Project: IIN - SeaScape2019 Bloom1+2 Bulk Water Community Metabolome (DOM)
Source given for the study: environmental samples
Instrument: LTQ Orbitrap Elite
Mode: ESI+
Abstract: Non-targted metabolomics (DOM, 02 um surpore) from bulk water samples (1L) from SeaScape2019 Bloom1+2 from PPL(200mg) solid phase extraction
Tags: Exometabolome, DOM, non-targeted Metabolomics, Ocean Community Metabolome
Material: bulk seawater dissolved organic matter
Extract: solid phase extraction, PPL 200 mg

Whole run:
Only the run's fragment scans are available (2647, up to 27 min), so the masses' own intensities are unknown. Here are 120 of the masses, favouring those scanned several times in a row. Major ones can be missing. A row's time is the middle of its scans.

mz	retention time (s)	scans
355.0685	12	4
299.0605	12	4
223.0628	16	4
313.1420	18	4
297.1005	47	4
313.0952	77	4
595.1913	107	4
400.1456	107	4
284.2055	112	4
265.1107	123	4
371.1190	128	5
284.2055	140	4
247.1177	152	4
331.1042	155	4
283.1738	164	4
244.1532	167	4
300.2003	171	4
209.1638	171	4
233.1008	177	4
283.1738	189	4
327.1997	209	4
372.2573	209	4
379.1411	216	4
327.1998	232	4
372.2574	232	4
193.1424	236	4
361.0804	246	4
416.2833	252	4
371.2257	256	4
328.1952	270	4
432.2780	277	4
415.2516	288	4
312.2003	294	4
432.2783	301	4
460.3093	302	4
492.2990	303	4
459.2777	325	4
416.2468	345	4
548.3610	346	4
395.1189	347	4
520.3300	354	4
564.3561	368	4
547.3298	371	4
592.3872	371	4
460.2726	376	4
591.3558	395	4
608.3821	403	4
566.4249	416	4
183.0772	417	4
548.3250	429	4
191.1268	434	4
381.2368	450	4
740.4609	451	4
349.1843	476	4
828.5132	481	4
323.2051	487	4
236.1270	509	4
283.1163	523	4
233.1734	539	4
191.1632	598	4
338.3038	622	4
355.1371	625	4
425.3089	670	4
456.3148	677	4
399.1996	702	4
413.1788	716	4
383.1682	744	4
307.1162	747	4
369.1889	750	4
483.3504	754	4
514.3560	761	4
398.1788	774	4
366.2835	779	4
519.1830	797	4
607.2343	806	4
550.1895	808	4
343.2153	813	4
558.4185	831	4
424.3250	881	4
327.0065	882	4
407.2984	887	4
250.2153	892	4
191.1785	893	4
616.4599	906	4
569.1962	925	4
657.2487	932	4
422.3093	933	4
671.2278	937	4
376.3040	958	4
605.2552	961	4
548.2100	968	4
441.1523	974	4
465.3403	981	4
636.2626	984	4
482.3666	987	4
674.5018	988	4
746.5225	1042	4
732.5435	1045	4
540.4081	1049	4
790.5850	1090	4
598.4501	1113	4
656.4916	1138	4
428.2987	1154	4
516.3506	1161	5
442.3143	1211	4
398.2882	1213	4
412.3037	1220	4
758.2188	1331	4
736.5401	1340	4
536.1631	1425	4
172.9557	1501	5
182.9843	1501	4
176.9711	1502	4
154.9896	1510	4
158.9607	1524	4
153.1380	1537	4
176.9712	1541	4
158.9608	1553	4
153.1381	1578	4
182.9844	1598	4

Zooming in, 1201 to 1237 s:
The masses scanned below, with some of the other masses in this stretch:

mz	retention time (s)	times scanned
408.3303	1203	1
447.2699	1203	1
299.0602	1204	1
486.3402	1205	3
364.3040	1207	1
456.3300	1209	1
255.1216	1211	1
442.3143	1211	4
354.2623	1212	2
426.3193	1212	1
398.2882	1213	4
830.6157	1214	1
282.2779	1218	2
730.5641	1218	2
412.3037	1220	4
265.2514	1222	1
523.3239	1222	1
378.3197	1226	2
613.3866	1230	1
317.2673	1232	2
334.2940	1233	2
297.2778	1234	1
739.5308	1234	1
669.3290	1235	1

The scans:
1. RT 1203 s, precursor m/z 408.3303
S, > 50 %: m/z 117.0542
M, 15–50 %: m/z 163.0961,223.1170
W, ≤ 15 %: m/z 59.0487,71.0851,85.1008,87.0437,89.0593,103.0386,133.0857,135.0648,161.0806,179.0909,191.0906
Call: Likely methyl 2-[2-[2-(2-dodecoxyethoxy)ethoxy]ethoxy]acetate, CCCCCCCCCCCCOCCOCCOCCOCC(=O)OC or a close isomer (C21H42O6, [M+NH4]+).
Fragment ions:
- 117.0542 C5H9O3+
- 163.0961 C7H15O4+
- 191.0906 C8H15O5+
- 223.1170 C9H19O6+ (C12H27N lost)

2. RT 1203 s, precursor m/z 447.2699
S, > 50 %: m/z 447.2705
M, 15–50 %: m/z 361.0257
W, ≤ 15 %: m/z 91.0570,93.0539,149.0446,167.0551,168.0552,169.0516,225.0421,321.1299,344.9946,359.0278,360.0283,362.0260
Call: Ion formula C24H40NaO6+; adduct and structure open. This ion alone may not settle the call.

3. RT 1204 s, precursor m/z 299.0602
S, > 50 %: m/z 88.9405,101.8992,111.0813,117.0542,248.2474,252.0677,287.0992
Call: Ion formula probably C12H16N2O3PS+.

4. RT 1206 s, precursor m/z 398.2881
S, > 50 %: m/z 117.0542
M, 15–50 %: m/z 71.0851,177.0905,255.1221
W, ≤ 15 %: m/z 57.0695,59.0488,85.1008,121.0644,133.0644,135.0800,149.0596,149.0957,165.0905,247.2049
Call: Ion formula C22H40NO5+; adduct and structure open.
Fragment ions:
- 71.0851 C5H11+
- 85.1008 C6H13+
- 117.0542 C5H9O3+
- 121.0644 C8H9O+
- 133.0644 C9H9O+
- 149.0957 C10H13O+
- 165.0905 C10H13O2+
- 177.0905 C11H13O2+
- 255.1221 C13H19O5+ (C9H21N lost)

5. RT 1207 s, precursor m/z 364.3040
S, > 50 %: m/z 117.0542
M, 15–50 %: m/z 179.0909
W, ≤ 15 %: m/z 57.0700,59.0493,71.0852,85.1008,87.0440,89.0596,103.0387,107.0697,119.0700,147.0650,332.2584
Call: Tentatively methyl 2-[2-(2-dodecoxyethoxy)ethoxy]acetate, CCCCCCCCCCCCOCCOCCOCC(=O)OC or a related isomer (C19H38O5, [M+NH4]+).
Fragment ions:
- 71.0852 C5H11+
- 107.0697 C4H11O3+
- 117.0542 C5H9O3+
- 147.0650 C6H11O4+
- 179.0909 C7H15O5+ (C12H27N lost)

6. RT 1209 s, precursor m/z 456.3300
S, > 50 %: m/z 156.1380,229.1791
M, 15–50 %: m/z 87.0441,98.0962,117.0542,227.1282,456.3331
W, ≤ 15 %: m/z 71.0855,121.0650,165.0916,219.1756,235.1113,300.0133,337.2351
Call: Ion formula probably C25H46NO6+.
Fragment ions:
- 71.0855 C5H11+
- 87.0441 C4H7O2+
- 117.0542 C5H9O3+
- 121.0650 C8H9O+
- 156.1380 C9H18NO+
- 229.1791 C13H25O3+
- 235.1113 C17H15O+
- 456.3331 C25H46NO6+ (precursor)

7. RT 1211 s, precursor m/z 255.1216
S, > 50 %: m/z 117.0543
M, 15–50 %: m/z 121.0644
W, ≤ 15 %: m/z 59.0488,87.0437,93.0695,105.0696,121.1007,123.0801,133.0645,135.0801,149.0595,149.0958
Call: Ion formula C13H19O5+; adduct and structure open.
Fragment ions:
- 59.0488 C3H7O+ (C10H12O4 lost)
- 117.0543 C5H9O3+ (C8H10O2 lost)
- 121.0644 C8H9O+ (C5H10O4 lost)
- 133.0645 C9H9O+ (C4H10O4 lost)
- 135.0801 C9H11O+ (C4H8O4 lost)
- 149.0958 C10H13O+ (C3H6O4 lost)

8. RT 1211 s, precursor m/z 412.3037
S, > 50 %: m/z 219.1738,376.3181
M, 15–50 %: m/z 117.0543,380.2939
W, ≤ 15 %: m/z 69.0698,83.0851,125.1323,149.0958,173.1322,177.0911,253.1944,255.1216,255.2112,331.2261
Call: Ion formula probably C23H42NO5+. A better scan would help confirm this.
Fragment ions:
- 69.0698 C5H9+
- 83.0851 C6H11+
- 117.0543 C5H9O3+
- 125.1323 C9H17+
- 149.0958 C10H13O+
- 173.1322 C13H17+
- 177.0911 C11H13O2+
- 219.1738 C15H23O+ (C8H19NO4 lost)
- 255.1216 C13H19O5+ (C10H23N lost)
- 331.2261 C21H31O3+

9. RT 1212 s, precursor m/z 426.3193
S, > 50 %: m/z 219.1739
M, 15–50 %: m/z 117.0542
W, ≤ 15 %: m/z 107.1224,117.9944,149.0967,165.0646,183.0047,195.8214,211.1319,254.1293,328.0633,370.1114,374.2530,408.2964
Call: Ion formula C24H44NO5+; adduct and structure open. A better scan would help confirm this.
Fragment ions:
- 117.0542 C5H9O3+
- 149.0967 C10H13O+
- 211.1319 C12H19O3+
- 219.1739 C15H23O+

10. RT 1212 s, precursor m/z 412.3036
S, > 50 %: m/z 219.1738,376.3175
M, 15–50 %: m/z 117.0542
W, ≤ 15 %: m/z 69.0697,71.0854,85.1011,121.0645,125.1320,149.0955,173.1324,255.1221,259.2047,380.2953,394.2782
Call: Ion formula probably C23H42NO5+. A better scan would help confirm this.
Fragment ions:
- 69.0697 C5H9+
- 71.0854 C5H11+
- 85.1011 C6H13+
- 117.0542 C5H9O3+
- 121.0645 C8H9O+
- 125.1320 C9H17+
- 149.0955 C10H13O+
- 173.1324 C13H17+
- 219.1738 C15H23O+ (C8H19NO4 lost)
- 255.1221 C13H19O5+ (C10H23N lost)

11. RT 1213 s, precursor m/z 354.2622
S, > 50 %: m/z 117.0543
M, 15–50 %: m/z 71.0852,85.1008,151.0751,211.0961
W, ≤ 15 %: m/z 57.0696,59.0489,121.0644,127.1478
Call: Ion formula C20H36NO4+; adduct and structure open.
Fragment ions:
- 57.0696 C4H9+
- 71.0852 C5H11+
- 85.1008 C6H13+
- 117.0543 C5H9O3+
- 151.0751 C9H11O2+
- 211.0961 C11H15O4+ (C9H21N lost)

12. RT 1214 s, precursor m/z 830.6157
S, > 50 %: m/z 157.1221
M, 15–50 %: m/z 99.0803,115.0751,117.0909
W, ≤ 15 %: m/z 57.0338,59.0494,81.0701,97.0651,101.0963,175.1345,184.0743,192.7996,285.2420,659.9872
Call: Fragments with one fitting formula: 157.1221 C9H17O2+, 117.0909 C6H13O2+, 115.0751 C6H11O2+, 101.0963 C6H13O+, 99.0803 C6H11O+, 97.0651 C6H9O+, 81.0701 C6H9+, 59.0494 C3H7O+, 57.0338 C3H5O+. Formula: undetermined. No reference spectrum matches.

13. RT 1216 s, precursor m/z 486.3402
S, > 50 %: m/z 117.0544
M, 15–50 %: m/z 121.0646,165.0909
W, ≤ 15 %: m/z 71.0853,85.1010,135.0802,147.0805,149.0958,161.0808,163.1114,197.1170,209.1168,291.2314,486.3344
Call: Tentatively CCCCCCCCCc1ccc(OCCOCCOCCOCCOCC(=O)OC)cc1 or a related isomer (C26H44O7, [M+NH4]+).
Fragment ions:
- 71.0853 C5H11+
- 85.1010 C6H13+
- 117.0544 C5H9O3+
- 121.0646 C8H9O+
- 135.0802 C9H11O+
- 149.0958 C10H13O+
- 161.0808 C7H13O4+
- 163.1114 C11H15O+
- 165.0909 C10H13O2+
- 209.1168 C12H17O3+
- 291.2314 C19H31O2+ (C7H17NO5 lost)

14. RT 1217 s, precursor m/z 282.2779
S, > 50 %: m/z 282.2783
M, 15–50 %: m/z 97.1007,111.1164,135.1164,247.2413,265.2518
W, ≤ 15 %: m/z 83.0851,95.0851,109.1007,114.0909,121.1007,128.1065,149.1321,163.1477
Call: Tentatively the lipid FA 18:1 amide (C18H35NO, [M+H]+).
Fragment ions:
- 83.0851 C6H11+ (C12H25NO lost)
- 95.0851 C7H11+ (C11H25NO lost)
- 97.1007 C7H13+ (C11H23NO lost)
- 109.1007 C8H13+ (C10H23NO lost)
- 111.1164 C8H15+ (C10H21NO lost)
- 114.0909 C6H12NO+ (C12H24 lost)
- 121.1007 C9H13+
- 128.1065 C7H14NO+ (C11H22 lost)
- 135.1164 C10H15+
- 149.1321 C11H17+
- 247.2413 C18H31+ (H2O + NH3 lost)
- 265.2518 C18H33O+ (NH3 lost)
- 282.2783 C18H36NO+ (precursor)

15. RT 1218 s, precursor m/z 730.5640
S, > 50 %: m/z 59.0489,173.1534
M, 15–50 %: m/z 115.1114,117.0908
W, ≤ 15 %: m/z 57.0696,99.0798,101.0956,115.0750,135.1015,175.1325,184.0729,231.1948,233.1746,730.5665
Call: Ion C37H80NO12+, likely [M+NH4]+ of C37H76O12; structure open.
Ranked candidates for C37H76O12 [M+NH4]+:
- CCCCOCC(C)OCC(C)OCC(C)OCC(C)OCC(C)OCC(C)OCC(C)OCC(C)OCC(C)OCC(C)OCC(C)O: 0.35
- CCCCOC(C)COC(C)COC(C)COC(C)COC(C)COC(C)COC(C)COC(C)COC(C)COC(C)COC(C)CO: 0.20
- CCCCOCCCOCCCOCCCOCCCOCCCOCCCOCCCOCCCOCCCOCCCOCCCO: 0.03
- none of these: 0.42
Fragment ions:
- 57.0696 C4H9+
- 59.0489 C3H7O+
- 101.0956 C6H13O+
- 115.1114 C7H15O+
- 117.0908 C6H13O2+
- 173.1534 C10H21O2+
- 175.1325 C9H19O3+
- 730.5665 C37H80NO12+ (precursor)

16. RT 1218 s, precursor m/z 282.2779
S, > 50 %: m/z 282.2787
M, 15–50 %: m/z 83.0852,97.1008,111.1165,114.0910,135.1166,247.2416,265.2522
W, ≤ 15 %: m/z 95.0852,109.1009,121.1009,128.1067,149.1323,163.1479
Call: Tentatively the lipid FA 18:1 amide (C18H35NO, [M+H]+).
Fragment ions:
- 83.0852 C6H11+ (C12H25NO lost)
- 95.0852 C7H11+ (C11H25NO lost)
- 97.1008 C7H13+ (C11H23NO lost)
- 109.1009 C8H13+ (C10H23NO lost)
- 111.1165 C8H15+ (C10H21NO lost)
- 114.0910 C6H12NO+ (C12H24 lost)
- 121.1009 C9H13+
- 128.1067 C7H14NO+ (C11H22 lost)
- 135.1166 C10H15+
- 149.1323 C11H17+
- 247.2416 C18H31+ (H2O + NH3 lost)
- 265.2522 C18H33O+ (NH3 lost)
- 282.2787 C18H36NO+ (precursor)

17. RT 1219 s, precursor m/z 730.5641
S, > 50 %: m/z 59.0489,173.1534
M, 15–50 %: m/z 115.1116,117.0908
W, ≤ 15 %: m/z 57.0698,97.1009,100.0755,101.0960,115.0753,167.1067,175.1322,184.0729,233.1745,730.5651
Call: Ion C37H80NO12+, likely [M+NH4]+ of C37H76O12; structure open.
Ranked candidates for C37H76O12 [M+NH4]+:
- CCCCOCC(C)OCC(C)OCC(C)OCC(C)OCC(C)OCC(C)OCC(C)OCC(C)OCC(C)OCC(C)OCC(C)O: 0.35
- CCCCOC(C)COC(C)COC(C)COC(C)COC(C)COC(C)COC(C)COC(C)COC(C)COC(C)COC(C)CO: 0.20
- CCCCOCCCOCCCOCCCOCCCOCCCOCCCOCCCOCCCOCCCOCCCOCCCO: 0.03
- none of these: 0.42
Fragment ions:
- 57.0698 C4H9+
- 59.0489 C3H7O+
- 101.0960 C6H13O+
- 115.1116 C7H15O+
- 117.0908 C6H13O2+
- 173.1534 C10H21O2+
- 730.5651 C37H80NO12+ (precursor)

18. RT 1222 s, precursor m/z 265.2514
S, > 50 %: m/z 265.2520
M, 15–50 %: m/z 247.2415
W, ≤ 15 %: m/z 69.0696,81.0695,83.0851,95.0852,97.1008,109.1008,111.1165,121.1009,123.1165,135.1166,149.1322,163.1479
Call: Comes out with scan 14, and together they fit one molecule, C18H35NO, as [M+H]+ there and [M+H-NH3]+ here. That would make the ion C18H33O+.
Fragment ions:
- 69.0696 C5H9+ (C13H24O lost)
- 81.0695 C6H9+ (C12H24O lost)
- 83.0851 C6H11+ (C12H22O lost)
- 95.0852 C7H11+ (C11H22O lost)
- 97.1008 C7H13+ (C11H20O lost)
- 109.1008 C8H13+ (C10H20O lost)
- 111.1165 C8H15+ (C10H18O lost)
- 121.1009 C9H13+ (C9H20O lost)
- 123.1165 C9H15+ (C9H18O lost)
- 135.1166 C10H15+ (C8H18O lost)
- 149.1322 C11H17+ (C7H16O lost)
- 163.1479 C12H19+ (C6H14O lost)
- 247.2415 C18H31+ (H2O lost)
- 265.2520 C18H33O+ (precursor)

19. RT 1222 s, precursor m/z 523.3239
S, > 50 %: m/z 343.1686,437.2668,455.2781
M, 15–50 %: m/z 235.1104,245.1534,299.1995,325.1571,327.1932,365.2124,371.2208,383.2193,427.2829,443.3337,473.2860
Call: Ion C29H47O8+, likely [M+H]+ of C29H46O8; structure open.
Fragment ions:
- 235.1104 C17H15O+
- 245.1534 C16H21O2+
- 299.1995 C20H27O2+
- 427.2829 C27H39O4+
- 437.2668 C28H37O4+
- 455.2781 C28H39O5+

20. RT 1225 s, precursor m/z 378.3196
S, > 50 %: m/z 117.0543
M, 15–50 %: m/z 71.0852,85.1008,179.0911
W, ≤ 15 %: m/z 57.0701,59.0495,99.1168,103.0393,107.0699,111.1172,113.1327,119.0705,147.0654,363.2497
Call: Tentatively methyl 2-[2-(2-tridecoxyethoxy)ethoxy]acetate, CCCCCCCCCCCCCOCCOCCOCC(=O)OC or a related isomer (C20H40O5, [M+NH4]+).
Fragment ions:
- 57.0701 C4H9+
- 71.0852 C5H11+
- 85.1008 C6H13+
- 107.0699 C4H11O3+
- 117.0543 C5H9O3+
- 179.0911 C7H15O5+ (C13H29N lost)

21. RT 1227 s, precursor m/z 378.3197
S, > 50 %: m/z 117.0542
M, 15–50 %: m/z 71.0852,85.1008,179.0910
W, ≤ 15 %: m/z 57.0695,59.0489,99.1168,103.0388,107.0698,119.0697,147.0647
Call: Tentatively methyl 2-[2-(2-tridecoxyethoxy)ethoxy]acetate, CCCCCCCCCCCCCOCCOCCOCC(=O)OC or a related isomer (C20H40O5, [M+NH4]+).
Fragment ions:
- 57.0695 C4H9+
- 71.0852 C5H11+
- 85.1008 C6H13+
- 107.0698 C4H11O3+
- 117.0542 C5H9O3+
- 147.0647 C6H11O4+
- 179.0910 C7H15O5+ (C13H29N lost)

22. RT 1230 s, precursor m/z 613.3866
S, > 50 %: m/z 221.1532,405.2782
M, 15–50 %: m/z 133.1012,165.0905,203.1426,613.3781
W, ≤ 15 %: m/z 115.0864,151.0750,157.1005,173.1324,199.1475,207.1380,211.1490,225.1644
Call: Fragments with one fitting formula: 173.1324 C13H17+, 157.1005 C12H13+, 133.1012 C10H13+, 115.0864 C5H11N2O+. Formula: undetermined. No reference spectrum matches.

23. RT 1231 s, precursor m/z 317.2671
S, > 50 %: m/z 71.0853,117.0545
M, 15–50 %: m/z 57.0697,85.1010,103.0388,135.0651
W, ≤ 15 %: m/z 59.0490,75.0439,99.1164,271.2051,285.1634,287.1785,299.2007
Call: Ion C18H37O4+, likely [M+H]+ of C18H36O4; structure open.
Fragment ions:
- 57.0697 C4H9+
- 59.0490 C3H7O+
- 71.0853 C5H11+
- 85.1010 C6H13+
- 103.0388 C4H7O3+
- 117.0545 C5H9O3+
- 135.0651 C5H11O4+ (C13H26 lost)

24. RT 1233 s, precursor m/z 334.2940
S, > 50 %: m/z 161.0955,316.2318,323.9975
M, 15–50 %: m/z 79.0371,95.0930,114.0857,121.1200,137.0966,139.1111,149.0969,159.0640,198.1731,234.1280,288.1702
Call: Ion formula probably C18H40NO4+. This ion alone may not settle the call.

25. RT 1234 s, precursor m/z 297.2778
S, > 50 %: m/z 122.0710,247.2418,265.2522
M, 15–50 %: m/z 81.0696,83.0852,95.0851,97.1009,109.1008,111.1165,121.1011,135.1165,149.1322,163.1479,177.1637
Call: Ion formula C19H37O2+; adduct and structure open.
Fragment ions:
- 81.0696 C6H9+
- 83.0852 C6H11+
- 95.0851 C7H11+
- 97.1009 C7H13+
- 109.1008 C8H13+ (C11H24O2 lost)
- 111.1165 C8H15+ (C11H22O2 lost)
- 121.1011 C9H13+
- 135.1165 C10H15+
- 149.1322 C11H17+
- 163.1479 C12H19+
- 247.2418 C18H31+
- 265.2522 C18H33O+ (CH4O lost)

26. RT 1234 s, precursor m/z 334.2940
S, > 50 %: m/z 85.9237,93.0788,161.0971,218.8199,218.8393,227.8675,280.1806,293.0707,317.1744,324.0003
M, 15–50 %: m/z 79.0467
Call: Ion formula probably C18H40NO4+. This ion alone may not settle the call.

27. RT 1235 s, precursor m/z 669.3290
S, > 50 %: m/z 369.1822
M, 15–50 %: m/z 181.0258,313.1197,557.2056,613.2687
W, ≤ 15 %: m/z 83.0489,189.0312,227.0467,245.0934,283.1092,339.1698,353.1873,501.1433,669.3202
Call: Neutral losses: C4H8 to 613.2687. Fragments with one fitting formula: 83.0489 C5H7O+. Formula: undetermined. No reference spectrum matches.

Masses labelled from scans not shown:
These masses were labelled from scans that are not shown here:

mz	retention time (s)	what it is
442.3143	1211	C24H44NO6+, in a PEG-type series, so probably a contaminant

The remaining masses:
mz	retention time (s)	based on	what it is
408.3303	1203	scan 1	likely methyl 2-[2-[2-(2-dodecoxyethoxy)ethoxy]ethoxy]acetate or an isomer, C21H42O6 [M+NH4]+, usually a lab contaminant
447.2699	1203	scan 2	probably C24H40NaO6+
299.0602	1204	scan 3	tentatively C12H16N2O3PS+
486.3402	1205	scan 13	tentatively CCCCCCCCCc1ccc(OCCOCCOCCOCCOCC(=O)OC)cc1 or an isomer, C26H44O7 [M+NH4]+, usually a lab contaminant
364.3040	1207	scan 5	tentatively methyl 2-[2-(2-dodecoxyethoxy)ethoxy]acetate or an isomer, C19H38O5 [M+NH4]+, usually a lab contaminant
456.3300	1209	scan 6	tentatively C25H46NO6+
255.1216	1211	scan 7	C13H19O5+
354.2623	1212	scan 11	C20H36NO4+, in a PEG-type series, so probably a contaminant
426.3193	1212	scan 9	probably C24H44NO5+
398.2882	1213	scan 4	C22H40NO5+, in a PEG-type series, so probably a contaminant
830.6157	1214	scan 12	unassigned
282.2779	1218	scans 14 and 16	tentatively FA 18:1 amide, C18H35NO [M+H]+, usually a lab contaminant
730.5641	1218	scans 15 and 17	probably C37H76O12 [M+NH4]+
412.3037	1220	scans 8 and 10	tentatively C23H42NO5+
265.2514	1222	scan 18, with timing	probably [M+H-NH3]+ of the molecule that gives 282.2779 (tentatively FA 18:1 amide), usually a lab contaminant
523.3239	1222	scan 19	probably C29H46O8 [M+H]+
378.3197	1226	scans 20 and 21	tentatively methyl 2-[2-(2-tridecoxyethoxy)ethoxy]acetate or an isomer, C20H40O5 [M+NH4]+, usually a lab contaminant
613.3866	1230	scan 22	unassigned
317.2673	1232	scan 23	probably C18H36O4 [M+H]+
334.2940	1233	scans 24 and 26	tentatively C18H40NO4+
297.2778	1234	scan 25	C19H37O2+
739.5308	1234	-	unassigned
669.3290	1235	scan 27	unassigned

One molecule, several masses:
- At 1218 s, 2 masses probably come from one molecule, tentatively FA 18:1 amide (C18H35NO), usually a lab contaminant: 282.2779 [M+H]+ and 265.2514 [M+H-NH3]+.